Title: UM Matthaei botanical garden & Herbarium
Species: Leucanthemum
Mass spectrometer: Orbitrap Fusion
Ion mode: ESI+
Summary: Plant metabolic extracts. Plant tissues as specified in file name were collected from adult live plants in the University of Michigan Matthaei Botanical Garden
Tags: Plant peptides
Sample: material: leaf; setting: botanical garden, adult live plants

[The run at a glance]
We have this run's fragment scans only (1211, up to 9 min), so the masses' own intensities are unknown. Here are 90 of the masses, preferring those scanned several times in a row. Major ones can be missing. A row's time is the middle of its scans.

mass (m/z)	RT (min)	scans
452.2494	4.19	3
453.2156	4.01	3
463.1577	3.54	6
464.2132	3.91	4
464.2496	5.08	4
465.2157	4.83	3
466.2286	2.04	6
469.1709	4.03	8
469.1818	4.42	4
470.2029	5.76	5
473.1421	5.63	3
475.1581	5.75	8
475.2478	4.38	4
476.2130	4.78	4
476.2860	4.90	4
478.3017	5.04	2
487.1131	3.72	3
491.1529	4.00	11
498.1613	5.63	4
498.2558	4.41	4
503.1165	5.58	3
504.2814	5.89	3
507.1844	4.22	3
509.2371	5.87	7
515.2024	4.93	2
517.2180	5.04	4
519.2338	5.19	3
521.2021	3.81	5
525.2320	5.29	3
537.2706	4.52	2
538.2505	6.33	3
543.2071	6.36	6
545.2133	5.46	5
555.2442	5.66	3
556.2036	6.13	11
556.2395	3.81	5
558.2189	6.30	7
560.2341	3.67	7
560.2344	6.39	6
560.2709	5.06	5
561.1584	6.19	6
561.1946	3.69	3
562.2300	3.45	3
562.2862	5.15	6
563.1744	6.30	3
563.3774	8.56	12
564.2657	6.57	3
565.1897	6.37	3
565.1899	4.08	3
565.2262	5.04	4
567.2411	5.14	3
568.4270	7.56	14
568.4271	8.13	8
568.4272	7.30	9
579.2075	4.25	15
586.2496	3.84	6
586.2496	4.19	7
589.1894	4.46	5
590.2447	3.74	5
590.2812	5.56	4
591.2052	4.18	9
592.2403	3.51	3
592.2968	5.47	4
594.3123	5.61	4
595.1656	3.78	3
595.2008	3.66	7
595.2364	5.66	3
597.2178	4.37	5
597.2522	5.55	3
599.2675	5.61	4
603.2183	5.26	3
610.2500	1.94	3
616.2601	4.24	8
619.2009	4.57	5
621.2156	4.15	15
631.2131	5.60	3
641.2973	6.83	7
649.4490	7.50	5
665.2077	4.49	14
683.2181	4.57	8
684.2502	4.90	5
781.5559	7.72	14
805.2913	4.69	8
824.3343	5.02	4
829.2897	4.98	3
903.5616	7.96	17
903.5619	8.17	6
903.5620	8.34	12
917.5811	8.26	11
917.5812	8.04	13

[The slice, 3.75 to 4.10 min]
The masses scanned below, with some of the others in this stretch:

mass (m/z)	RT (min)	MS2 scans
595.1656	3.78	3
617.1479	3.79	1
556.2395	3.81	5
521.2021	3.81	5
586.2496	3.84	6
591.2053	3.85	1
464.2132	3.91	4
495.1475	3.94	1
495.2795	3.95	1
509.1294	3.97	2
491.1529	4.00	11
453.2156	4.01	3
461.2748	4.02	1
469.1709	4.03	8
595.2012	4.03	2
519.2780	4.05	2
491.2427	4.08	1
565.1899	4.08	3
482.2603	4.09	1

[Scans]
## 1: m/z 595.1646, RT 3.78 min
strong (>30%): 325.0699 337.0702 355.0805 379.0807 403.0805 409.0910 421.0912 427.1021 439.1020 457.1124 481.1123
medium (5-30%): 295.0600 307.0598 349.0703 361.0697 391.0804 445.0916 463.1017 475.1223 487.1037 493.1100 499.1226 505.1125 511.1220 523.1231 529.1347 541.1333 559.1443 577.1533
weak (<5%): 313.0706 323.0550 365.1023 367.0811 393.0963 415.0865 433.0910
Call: [M+H]+, C27H30O15, c1c(-c2ccc(O)cc2)oc2c(C3OC(CO)C(O)C(O)C3O)c(O)c(C3OC(CO)C(O)C(O)C3O)c(O)c2c1=O, Vicenin 2 [level 2].
Peak formulas, by exact mass: 295.0600 C17H11O5+; 307.0598 C18H11O5+; 313.0706 C17H13O6+; 325.0699 C18H13O6+; 337.0702 C19H13O6+; 355.0805 C19H15O7+; 365.1023 C21H17O6+; 367.0811 C20H15O7+; 427.1021 C22H19O9+; 433.0910 C24H17O8+; 445.0916 C25H17O8+; 457.1124 C23H21O10+; 463.1017 C25H19O9+; 481.1123 C25H21O10+; 499.1226 C25H23O11+; 505.1125 C27H21O10+; 511.1220 C26H23O11+; 523.1231 C27H23O11+; 541.1333 C27H25O12+ loss of 3 H2O; 559.1443 C27H27O13+ loss of 2 H2O

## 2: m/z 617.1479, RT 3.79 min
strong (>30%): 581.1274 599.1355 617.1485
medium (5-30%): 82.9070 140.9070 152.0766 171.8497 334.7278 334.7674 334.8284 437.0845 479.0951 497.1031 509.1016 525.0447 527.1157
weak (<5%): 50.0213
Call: Appears at about the same time as scan 1, and the two masses fit one molecule, C27H30O15, as [M+H]+ there and [M+Na]+ here. Without that clue: [M+Na]+ of C27H30O15; probably Saponarin, O=c1cc(-c2ccc(O)cc2)oc2cc(OC3OC(CO)C(O)C(O)C3O)c(C3OC(CO)C(O)C(O)C3O)c(O)c12 or a near isomer. A better scan would help confirm this. (p = 0.89).
Chance of each structure for C27H30O15 [M+Na]+: 35% Saponarin, O=c1cc(-c2ccc(O)cc2)oc2cc(OC3OC(CO)C(O)C(O)C3O)c(C3OC(CO)C(O)C(O)C3O)c(O)c12; 65% other
Peak formulas, by exact mass: 437.0845 C21H18NaO9+; 479.0951 C23H20NaO10+; 527.1157 C24H24NaO12+ loss of C3H6O3; 599.1355 C27H28NaO14+ loss of H2O; 617.1485 C27H30NaO15+ (precursor)

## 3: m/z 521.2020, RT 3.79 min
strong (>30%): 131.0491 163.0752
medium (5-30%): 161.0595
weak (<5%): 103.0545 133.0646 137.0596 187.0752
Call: Ion formula C26H33O11+; adduct and structure open. (p = 1.00).
Peak formulas, by exact mass: 131.0491 C9H7O+; 161.0595 C10H9O2+; 163.0752 C10H11O2+

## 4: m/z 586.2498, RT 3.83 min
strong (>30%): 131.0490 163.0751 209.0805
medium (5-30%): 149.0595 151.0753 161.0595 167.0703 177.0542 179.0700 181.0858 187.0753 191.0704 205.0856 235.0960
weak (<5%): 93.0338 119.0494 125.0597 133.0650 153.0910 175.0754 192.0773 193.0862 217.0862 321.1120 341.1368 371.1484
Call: [M+NH4]+ of C27H36O13; a weak lead is COc1cc(C=CCO)ccc1OC(CO)C(OC1OC(CO)C(O)C(O)C1O)c1cc(OC)c(O)c(OC)c1 or something close to it. (p = 0.52).
Chance of each structure for C27H36O13 [M+NH4]+: 15% COc1cc(C=CCO)ccc1OC(CO)C(OC1OC(CO)C(O)C(O)C1O)c1cc(OC)c(O)c(OC)c1; 7% COc1cc(C=CCO)ccc1OC(CO)C(O)c1cc(OC)c(OC2OC(CO)C(O)C(O)C2O)c(OC)c1; 4% Guaiacylglycerol beta-sinapyl ether 7-O-glucoside, COc1cc(C(OC2OC(CO)C(O)C(O)C2O)C(CO)Oc2c(OC)cc(C=CCO)cc2OC)ccc1O; 3% Citrusin B, COc1cc(C(O)C(CO)Oc2c(OC)cc(C=CCO)cc2OC)ccc1OC1OC(CO)C(O)C(O)C1O; 71% other
Peak formulas, by exact mass: 131.0490 C9H7O+; 149.0595 C9H9O2+; 151.0753 C9H11O2+; 153.0910 C9H13O2+; 161.0595 C10H9O2+; 163.0751 C10H11O2+; 167.0703 C9H11O3+; 177.0542 C10H9O3+; 179.0700 C10H11O3+; 181.0858 C10H13O3+; 187.0753 C12H11O2+; 191.0704 C11H11O3+; 205.0856 C12H13O3+; 209.0805 C11H13O4+; 217.0862 C13H13O3+; 235.0960 C13H15O4+

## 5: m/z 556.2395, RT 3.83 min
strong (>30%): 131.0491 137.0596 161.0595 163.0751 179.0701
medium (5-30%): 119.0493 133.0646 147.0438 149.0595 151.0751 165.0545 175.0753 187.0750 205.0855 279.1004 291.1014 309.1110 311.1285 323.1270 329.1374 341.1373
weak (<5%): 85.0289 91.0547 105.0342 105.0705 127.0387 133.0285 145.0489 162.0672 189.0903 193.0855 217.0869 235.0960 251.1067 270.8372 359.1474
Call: [M+NH4]+ of C26H34O12; a weak lead is COc1cc(C(OC2OC(CO)C(O)C(O)C2O)C(CO)Oc2ccc(C=CCO)cc2OC)ccc1O or something close to it. (p = 0.53).
Peak formulas, by exact mass: 85.0289 C4H5O2+; 119.0493 C8H7O+; 131.0491 C9H7O+; 133.0646 C9H9O+; 137.0596 C8H9O2+; 147.0438 C9H7O2+; 149.0595 C9H9O2+; 151.0751 C9H11O2+; 161.0595 C10H9O2+; 163.0751 C10H11O2+; 165.0545 C9H9O3+; 175.0753 C11H11O2+; 179.0701 C10H11O3+; 187.0750 C12H11O2+; 193.0855 C11H13O3+; 205.0855 C12H13O3+; 217.0869 C13H13O3+; 235.0960 C13H15O4+; 279.1004 C18H15O3+; 291.1014 C19H15O3+; 329.1374 C19H21O5+

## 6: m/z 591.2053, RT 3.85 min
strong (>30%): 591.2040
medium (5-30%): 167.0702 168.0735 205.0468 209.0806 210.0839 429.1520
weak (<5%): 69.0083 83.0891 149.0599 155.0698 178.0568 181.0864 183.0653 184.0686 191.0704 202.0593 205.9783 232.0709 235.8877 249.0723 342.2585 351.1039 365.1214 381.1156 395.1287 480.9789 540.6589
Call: Comes out with scan 4, and the two masses fit one molecule, C27H36O13, as [M+NH4]+ there and [M+Na]+ here. That would make the ion C27H36NaO13+.
Peak formulas, by exact mass: 155.0698 C8H11O3+; 167.0702 C9H11O3+; 181.0864 C10H13O3+; 183.0653 C9H11O4+; 191.0704 C11H11O3+; 205.0468 C9H10NaO4+; 209.0806 C11H13O4+; 351.1039 C15H20NaO8+; 365.1214 C16H22NaO8+; 381.1156 C16H22NaO9+; 429.1520 C21H26NaO8+; 591.2040 C27H36NaO13+ (precursor)

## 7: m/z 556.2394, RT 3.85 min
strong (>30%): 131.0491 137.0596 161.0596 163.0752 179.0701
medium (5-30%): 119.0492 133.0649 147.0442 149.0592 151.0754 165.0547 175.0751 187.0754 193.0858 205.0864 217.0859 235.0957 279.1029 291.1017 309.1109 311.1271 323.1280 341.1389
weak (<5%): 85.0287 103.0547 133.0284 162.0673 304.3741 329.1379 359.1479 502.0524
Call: [M+NH4]+ of C26H34O12; a weak lead is COc1cc(C(OC2OC(CO)C(O)C(O)C2O)C(CO)Oc2ccc(C=CCO)cc2OC)ccc1O or something close to it. (p = 0.53).
Peak formulas, by exact mass: 119.0492 C8H7O+; 131.0491 C9H7O+; 133.0284 C8H5O2+; 133.0649 C9H9O+; 137.0596 C8H9O2+; 147.0442 C9H7O2+; 149.0592 C9H9O2+; 151.0754 C9H11O2+; 161.0596 C10H9O2+; 163.0752 C10H11O2+; 165.0547 C9H9O3+; 175.0751 C11H11O2+; 179.0701 C10H11O3+; 187.0754 C12H11O2+; 193.0858 C11H13O3+; 205.0864 C12H13O3+; 217.0859 C13H13O3+; 235.0957 C13H15O4+; 279.1029 C18H15O3+; 291.1017 C19H15O3+; 329.1379 C19H21O5+

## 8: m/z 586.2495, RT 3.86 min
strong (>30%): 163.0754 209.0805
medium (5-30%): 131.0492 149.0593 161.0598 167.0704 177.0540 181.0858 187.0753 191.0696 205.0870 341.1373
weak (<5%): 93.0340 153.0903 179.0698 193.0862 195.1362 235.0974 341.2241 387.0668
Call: [M+NH4]+ of C27H36O13; a weak lead is Citrusin B, COc1cc(C(O)C(CO)Oc2c(OC)cc(C=CCO)cc2OC)ccc1OC1OC(CO)C(O)C(O)C1O or something close to it. (p = 0.52).
Chance of each structure for C27H36O13 [M+NH4]+: 24% Citrusin B, COc1cc(C(O)C(CO)Oc2c(OC)cc(C=CCO)cc2OC)ccc1OC1OC(CO)C(O)C(O)C1O; 16% COc1cc(C=CCO)ccc1OC(CO)C(OC1OC(CO)C(O)C(O)C1O)c1cc(OC)c(O)c(OC)c1; 11% Guaiacylglycerol beta-sinapyl ether 7-O-glucoside, COc1cc(C(OC2OC(CO)C(O)C(O)C2O)C(CO)Oc2c(OC)cc(C=CCO)cc2OC)ccc1O; 4% COc1cc(C(O)C(COC2OC(CO)C(O)C(O)C2O)Oc2c(OC)cc(C=CCO)cc2OC)ccc1O; 45% other
Peak formulas, by exact mass: 131.0492 C9H7O+; 149.0593 C9H9O2+; 161.0598 C10H9O2+; 163.0754 C10H11O2+; 167.0704 C9H11O3+; 177.0540 C10H9O3+; 181.0858 C10H13O3+; 187.0753 C12H11O2+; 191.0696 C11H11O3+; 205.0870 C12H13O3+; 209.0805 C11H13O4+

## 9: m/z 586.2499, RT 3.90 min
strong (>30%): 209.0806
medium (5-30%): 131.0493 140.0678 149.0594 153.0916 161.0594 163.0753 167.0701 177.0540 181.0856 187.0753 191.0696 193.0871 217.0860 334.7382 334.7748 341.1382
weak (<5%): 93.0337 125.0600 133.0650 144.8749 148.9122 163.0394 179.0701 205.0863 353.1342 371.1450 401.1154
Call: [M+NH4]+ of C27H36O13; a weak lead is Citrusin B, COc1cc(C(O)C(CO)Oc2c(OC)cc(C=CCO)cc2OC)ccc1OC1OC(CO)C(O)C(O)C1O or something close to it. (p = 0.52).
Chance of each structure for C27H36O13 [M+NH4]+: 24% Citrusin B, COc1cc(C(O)C(CO)Oc2c(OC)cc(C=CCO)cc2OC)ccc1OC1OC(CO)C(O)C(O)C1O; 16% COc1cc(C=CCO)ccc1OC(CO)C(OC1OC(CO)C(O)C(O)C1O)c1cc(OC)c(O)c(OC)c1; 11% Guaiacylglycerol beta-sinapyl ether 7-O-glucoside, COc1cc(C(OC2OC(CO)C(O)C(O)C2O)C(CO)Oc2c(OC)cc(C=CCO)cc2OC)ccc1O; 4% COc1cc(C(O)C(COC2OC(CO)C(O)C(O)C2O)Oc2c(OC)cc(C=CCO)cc2OC)ccc1O; 45% other
Peak formulas, by exact mass: 131.0493 C9H7O+; 149.0594 C9H9O2+; 153.0916 C9H13O2+; 161.0594 C10H9O2+; 163.0753 C10H11O2+; 167.0701 C9H11O3+; 177.0540 C10H9O3+; 181.0856 C10H13O3+; 187.0753 C12H11O2+; 191.0696 C11H11O3+; 193.0871 C11H13O3+; 205.0863 C12H13O3+; 209.0806 C11H13O4+; 217.0860 C13H13O3+

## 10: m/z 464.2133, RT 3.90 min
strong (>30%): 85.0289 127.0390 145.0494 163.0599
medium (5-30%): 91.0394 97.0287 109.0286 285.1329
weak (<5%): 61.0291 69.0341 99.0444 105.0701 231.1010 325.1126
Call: Likely formula C20H30O11 ([M+NH4]+, ion C20H34NO11+). (p = 1.00). Likely class: Organooxygen compounds.
Chance of each structure for C20H30O11 [M+NH4]+: 13% OCC1OC(OCC2OC(OCCc3ccccc3)C(O)C(O)C2O)C(O)C(O)C1O; 7% Phenethyl sophoroside, OCC1OC(OC2C(OCCc3ccccc3)OC(CO)C(O)C2O)C(O)C(O)C1O; 80% other
Peak formulas, by exact mass: 85.0289 C4H5O2+; 91.0394 C3H7O3+; 97.0287 C5H5O2+; 105.0701 C8H9+; 109.0286 C6H5O2+; 127.0390 C6H7O3+; 145.0494 C6H9O4+; 163.0599 C6H11O5+; 285.1329 C14H21O6+

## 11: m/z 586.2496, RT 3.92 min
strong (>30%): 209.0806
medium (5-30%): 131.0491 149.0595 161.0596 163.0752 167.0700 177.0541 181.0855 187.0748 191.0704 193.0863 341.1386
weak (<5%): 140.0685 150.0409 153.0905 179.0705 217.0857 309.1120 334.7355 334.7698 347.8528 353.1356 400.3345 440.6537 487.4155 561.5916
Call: [M+NH4]+ of C27H36O13; a weak lead is Citrusin B, COc1cc(C(O)C(CO)Oc2c(OC)cc(C=CCO)cc2OC)ccc1OC1OC(CO)C(O)C(O)C1O or something close to it. (p = 0.52).
Chance of each structure for C27H36O13 [M+NH4]+: 24% Citrusin B, COc1cc(C(O)C(CO)Oc2c(OC)cc(C=CCO)cc2OC)ccc1OC1OC(CO)C(O)C(O)C1O; 16% COc1cc(C=CCO)ccc1OC(CO)C(OC1OC(CO)C(O)C(O)C1O)c1cc(OC)c(O)c(OC)c1; 11% Guaiacylglycerol beta-sinapyl ether 7-O-glucoside, COc1cc(C(OC2OC(CO)C(O)C(O)C2O)C(CO)Oc2c(OC)cc(C=CCO)cc2OC)ccc1O; 4% COc1cc(C(O)C(COC2OC(CO)C(O)C(O)C2O)Oc2c(OC)cc(C=CCO)cc2OC)ccc1O; 45% other
Peak formulas, by exact mass: 131.0491 C9H7O+; 149.0595 C9H9O2+; 161.0596 C10H9O2+; 163.0752 C10H11O2+; 167.0700 C9H11O3+; 177.0541 C10H9O3+; 181.0855 C10H13O3+; 187.0748 C12H11O2+; 191.0704 C11H11O3+; 193.0863 C11H13O3+; 209.0806 C11H13O4+; 217.0857 C13H13O3+; 309.1120 C19H17O4+

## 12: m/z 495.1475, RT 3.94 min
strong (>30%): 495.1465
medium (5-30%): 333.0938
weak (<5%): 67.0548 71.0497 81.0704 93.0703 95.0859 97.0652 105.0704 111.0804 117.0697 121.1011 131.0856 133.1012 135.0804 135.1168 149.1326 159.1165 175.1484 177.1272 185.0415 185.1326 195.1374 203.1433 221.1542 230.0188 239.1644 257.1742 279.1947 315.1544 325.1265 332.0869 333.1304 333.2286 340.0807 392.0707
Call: Best ion formula, uncertain: C21H28NaO12+. (p = 0.85).
Peak formulas, by exact mass: 67.0548 C5H7+; 71.0497 C4H7O+; 81.0704 C6H9+; 93.0703 C7H9+; 95.0859 C7H11+; 97.0652 C6H9O+; 105.0704 C8H9+; 111.0804 C7H11O+; 117.0697 C9H9+; 121.1011 C9H13+; 131.0856 C10H11+; 133.1012 C10H13+; 135.0804 C9H11O+; 135.1168 C10H15+; 149.1326 C11H17+; 159.1165 C12H15+; 175.1484 C13H19+; 177.1272 C12H17O+; 185.0415 C6H10NaO5+; 185.1326 C14H17+; 195.1374 C12H19O2+; 203.1433 C14H19O+; 221.1542 C14H21O2+; 230.0188 C10H7NaO5+•; 239.1644 C14H23O3+; 257.1742 C14H25O4+; 325.1265 C14H22NaO7+; 333.0938 C15H18NaO7+; 333.1304 C16H22NaO6+; 392.0707 C16H17NaO10+•; 495.1465 C21H28NaO12+ (precursor)

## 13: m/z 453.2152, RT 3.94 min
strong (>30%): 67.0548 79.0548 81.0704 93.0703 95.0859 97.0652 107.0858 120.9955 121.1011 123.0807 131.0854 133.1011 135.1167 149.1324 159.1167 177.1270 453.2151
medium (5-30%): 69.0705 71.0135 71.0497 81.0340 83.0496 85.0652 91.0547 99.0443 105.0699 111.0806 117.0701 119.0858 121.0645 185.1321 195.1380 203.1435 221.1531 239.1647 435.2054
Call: Neutral losses: H2O to 435.2054. Low-mass fragments fit 159.1167 C12H15+, 149.1324 C11H17+, 135.1167 C10H15+, 133.1011 C10H13+, 131.0854 C10H11+, 123.0807 C8H11O+, 121.1011 C9H13+, 119.0858 C9H11+, 117.0701 C9H9+, 111.0806 C7H11O+, 107.0858 C8H11+, 105.0699 C8H9+, 99.0443 C5H7O2+, 97.0652 C6H9O+, 95.0859 C7H11+, 93.0703 C7H9+, 91.0547 C7H7+, 85.0652 C5H9O+, 83.0496 C5H7O+, 81.0704 C6H9+, 81.0340 C5H5O+, 79.0548 C6H7+, 71.0497 C4H7O+, 71.0135 C3H3O2+, 69.0705 C5H9+, 67.0548 C5H7+. Candidate ion formulas, none certain: C20H37O9S+, score 0.22. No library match.

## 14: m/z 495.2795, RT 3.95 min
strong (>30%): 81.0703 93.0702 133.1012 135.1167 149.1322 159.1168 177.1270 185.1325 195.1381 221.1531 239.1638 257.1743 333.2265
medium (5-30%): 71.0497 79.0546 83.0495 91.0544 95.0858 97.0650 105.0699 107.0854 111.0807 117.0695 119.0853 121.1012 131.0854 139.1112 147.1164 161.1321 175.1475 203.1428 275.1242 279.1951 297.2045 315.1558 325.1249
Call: Neutral losses: C6H10O5 to 333.2265. Candidate ion formulas, none certain: C23H43O11+, score 0.87. Top candidate: [M+H]+ of C23H42O11. Under C23H43O11+: fragments: 333.2265 C17H33O6+, 257.1743 C14H25O4+, 239.1638 C14H23O3+, 221.1531 C14H21O2+, 203.1428 C14H19O+, 195.1381 C12H19O2+, 185.1325 C14H17+, 177.1270 C12H17O+, 175.1475 C13H19+, 161.1321 C12H17+, 159.1168 C12H15+, 149.1322 C11H17+, 147.1164 C11H15+, 139.1112 C9H15O+, 135.1167 C10H15+, 133.1012 C10H13+, 131.0854 C10H11+, 121.1012 C9H13+, 119.0853 C9H11+, 117.0695 C9H9+, 111.0807 C7H11O+, 107.0854 C8H11+, 105.0699 C8H9+, 97.0650 C6H9O+, 95.0858 C7H11+, 93.0702 C7H9+, 91.0544 C7H7+, 83.0495 C5H7O+, 81.0703 C6H9+, 79.0546 C6H7+, 71.0497 C4H7O+. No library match.

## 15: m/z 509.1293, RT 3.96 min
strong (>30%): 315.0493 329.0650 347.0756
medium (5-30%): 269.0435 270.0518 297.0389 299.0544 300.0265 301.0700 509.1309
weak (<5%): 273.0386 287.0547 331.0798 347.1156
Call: Likely formula C23H24O13 ([M+H]+, ion C23H25O13+). (p = 0.71).
Peak formulas, by exact mass: 269.0435 C15H9O5+; 270.0518 C15H10O5+•; 287.0547 C15H11O6+; 297.0389 C16H9O6+; 299.0544 C16H11O6+; 301.0700 C16H13O6+; 315.0493 C16H11O7+; 329.0650 C17H13O7+; 347.0756 C17H15O8+; 509.1309 C23H25O13+ (precursor)

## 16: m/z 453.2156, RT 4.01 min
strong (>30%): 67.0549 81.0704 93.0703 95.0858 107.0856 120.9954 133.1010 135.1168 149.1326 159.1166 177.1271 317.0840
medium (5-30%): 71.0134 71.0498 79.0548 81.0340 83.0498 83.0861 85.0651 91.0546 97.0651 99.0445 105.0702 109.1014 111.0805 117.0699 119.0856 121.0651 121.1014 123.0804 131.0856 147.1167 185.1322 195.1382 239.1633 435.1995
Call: Best ion formula, uncertain: C19H34NO11+. The selected precursor is its M+1 isotope peak. (p = 0.72)

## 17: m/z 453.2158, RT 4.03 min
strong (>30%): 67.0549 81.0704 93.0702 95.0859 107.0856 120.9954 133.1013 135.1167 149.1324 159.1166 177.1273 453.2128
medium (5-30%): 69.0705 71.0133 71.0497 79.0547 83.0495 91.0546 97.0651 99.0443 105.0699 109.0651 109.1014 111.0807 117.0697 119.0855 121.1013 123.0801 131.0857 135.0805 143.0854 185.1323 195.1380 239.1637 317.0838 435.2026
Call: Low-mass fragments fit 159.1166 C12H15+, 149.1324 C11H17+, 143.0854 C11H11+, 135.1167 C10H15+, 135.0805 C9H11O+, 133.1013 C10H13+, 131.0857 C10H11+, 121.1013 C9H13+, 119.0855 C9H11+, 117.0697 C9H9+, 111.0807 C7H11O+, 109.1014 C8H13+, 109.0651 C7H9O+, 107.0856 C8H11+, 105.0699 C8H9+, 99.0443 C5H7O2+, 97.0651 C6H9O+, 95.0859 C7H11+, 93.0702 C7H9+, 91.0546 C7H7+, 83.0495 C5H7O+, 81.0704 C6H9+, 79.0547 C6H7+, 71.0497 C4H7O+, 71.0133 C3H3O2+, 69.0705 C5H9+, 67.0549 C5H7+. Candidate ion formulas, none certain: C21H33N4O5S+, score 0.24. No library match.

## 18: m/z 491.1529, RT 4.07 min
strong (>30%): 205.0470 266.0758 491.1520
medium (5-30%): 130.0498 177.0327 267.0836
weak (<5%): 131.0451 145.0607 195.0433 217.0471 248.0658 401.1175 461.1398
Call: Likely formula C22H28O11 ([M+Na]+, ion C22H28NaO11+). (p = 0.95).
Chance of each structure for C22H28O11 [M+Na]+: 19% COc1cc(C(=O)C(CO)Oc2c(OC)cc(C(O)C(O)CO)cc2OC)cc(OC)c1O (in silico); 81% other
Peak formulas, by exact mass: 205.0470 C9H10NaO4+; 266.0758 C11H15NaO6+•; 267.0836 C11H16NaO6+; 461.1398 C21H26NaO10+ loss of CH2O; 491.1520 C22H28NaO11+ (precursor)

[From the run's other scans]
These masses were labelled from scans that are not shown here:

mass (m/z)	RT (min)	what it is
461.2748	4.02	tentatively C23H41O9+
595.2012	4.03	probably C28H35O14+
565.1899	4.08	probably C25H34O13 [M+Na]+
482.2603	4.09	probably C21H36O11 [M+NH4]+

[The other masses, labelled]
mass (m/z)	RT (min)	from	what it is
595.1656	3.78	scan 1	putatively Vicenin 2, C27H30O15 [M+H]+
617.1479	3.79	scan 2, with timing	likely Saponarin or an isomer, C27H30O15 [M+Na]+, though it may just be [M+Na]+ of the molecule that gives 595.1656 (putatively Vicenin 2)
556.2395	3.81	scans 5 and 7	tentatively COc1cc(C(OC2OC(CO)C(O)C(O)C2O)C(CO)Oc2ccc(C=CCO)cc2OC)ccc1O or an isomer, C26H34O12 [M+NH4]+
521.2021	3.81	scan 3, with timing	probably [M+H-H2O]+ of the molecule that gives 556.2395 (C26H34O12)
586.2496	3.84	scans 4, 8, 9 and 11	tentatively COc1cc(C=CCO)ccc1OC(CO)C(OC1OC(CO)C(O)C(O)C1O)c1cc(OC)c(O)c(OC)c1 or an isomer, C27H36O13 [M+NH4]+
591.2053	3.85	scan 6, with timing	probably [M+Na]+ of the molecule that gives 586.2496 (C27H36O13)
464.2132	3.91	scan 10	probably C20H30O11 [M+NH4]+
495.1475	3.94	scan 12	tentatively C21H28NaO12+
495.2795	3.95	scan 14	no label
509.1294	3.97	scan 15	probably C23H24O13 [M+H]+
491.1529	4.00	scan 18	probably C22H28O11 [M+Na]+
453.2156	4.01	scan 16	perhaps an isotope peak of C19H34NO11+
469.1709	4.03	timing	probably [M+H]+ of the molecule that gives 491.1529 (C22H28O11)
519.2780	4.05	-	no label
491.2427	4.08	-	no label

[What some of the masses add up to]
- At 3.81 min, 2 masses probably come from one molecule, tentatively COc1cc(C(OC2OC(CO)C(O)C(O)C2O)C(CO)Oc2ccc(C=CCO)cc2OC)ccc1O or an isomer (C26H34O12): 556.2395 [M+NH4]+ and 521.2021 [M+H-H2O]+.
- At 3.84 min, 2 masses probably come from one molecule, tentatively COc1cc(C=CCO)ccc1OC(CO)C(OC1OC(CO)C(O)C(O)C1O)c1cc(OC)c(O)c(OC)c1 or an isomer (C27H36O13): 586.2496 [M+NH4]+ and 591.2053 [M+Na]+.
- At 4.00 min, 2 masses probably come from one molecule, C22H28O11: 491.1529 [M+Na]+ and 469.1709 [M+H]+.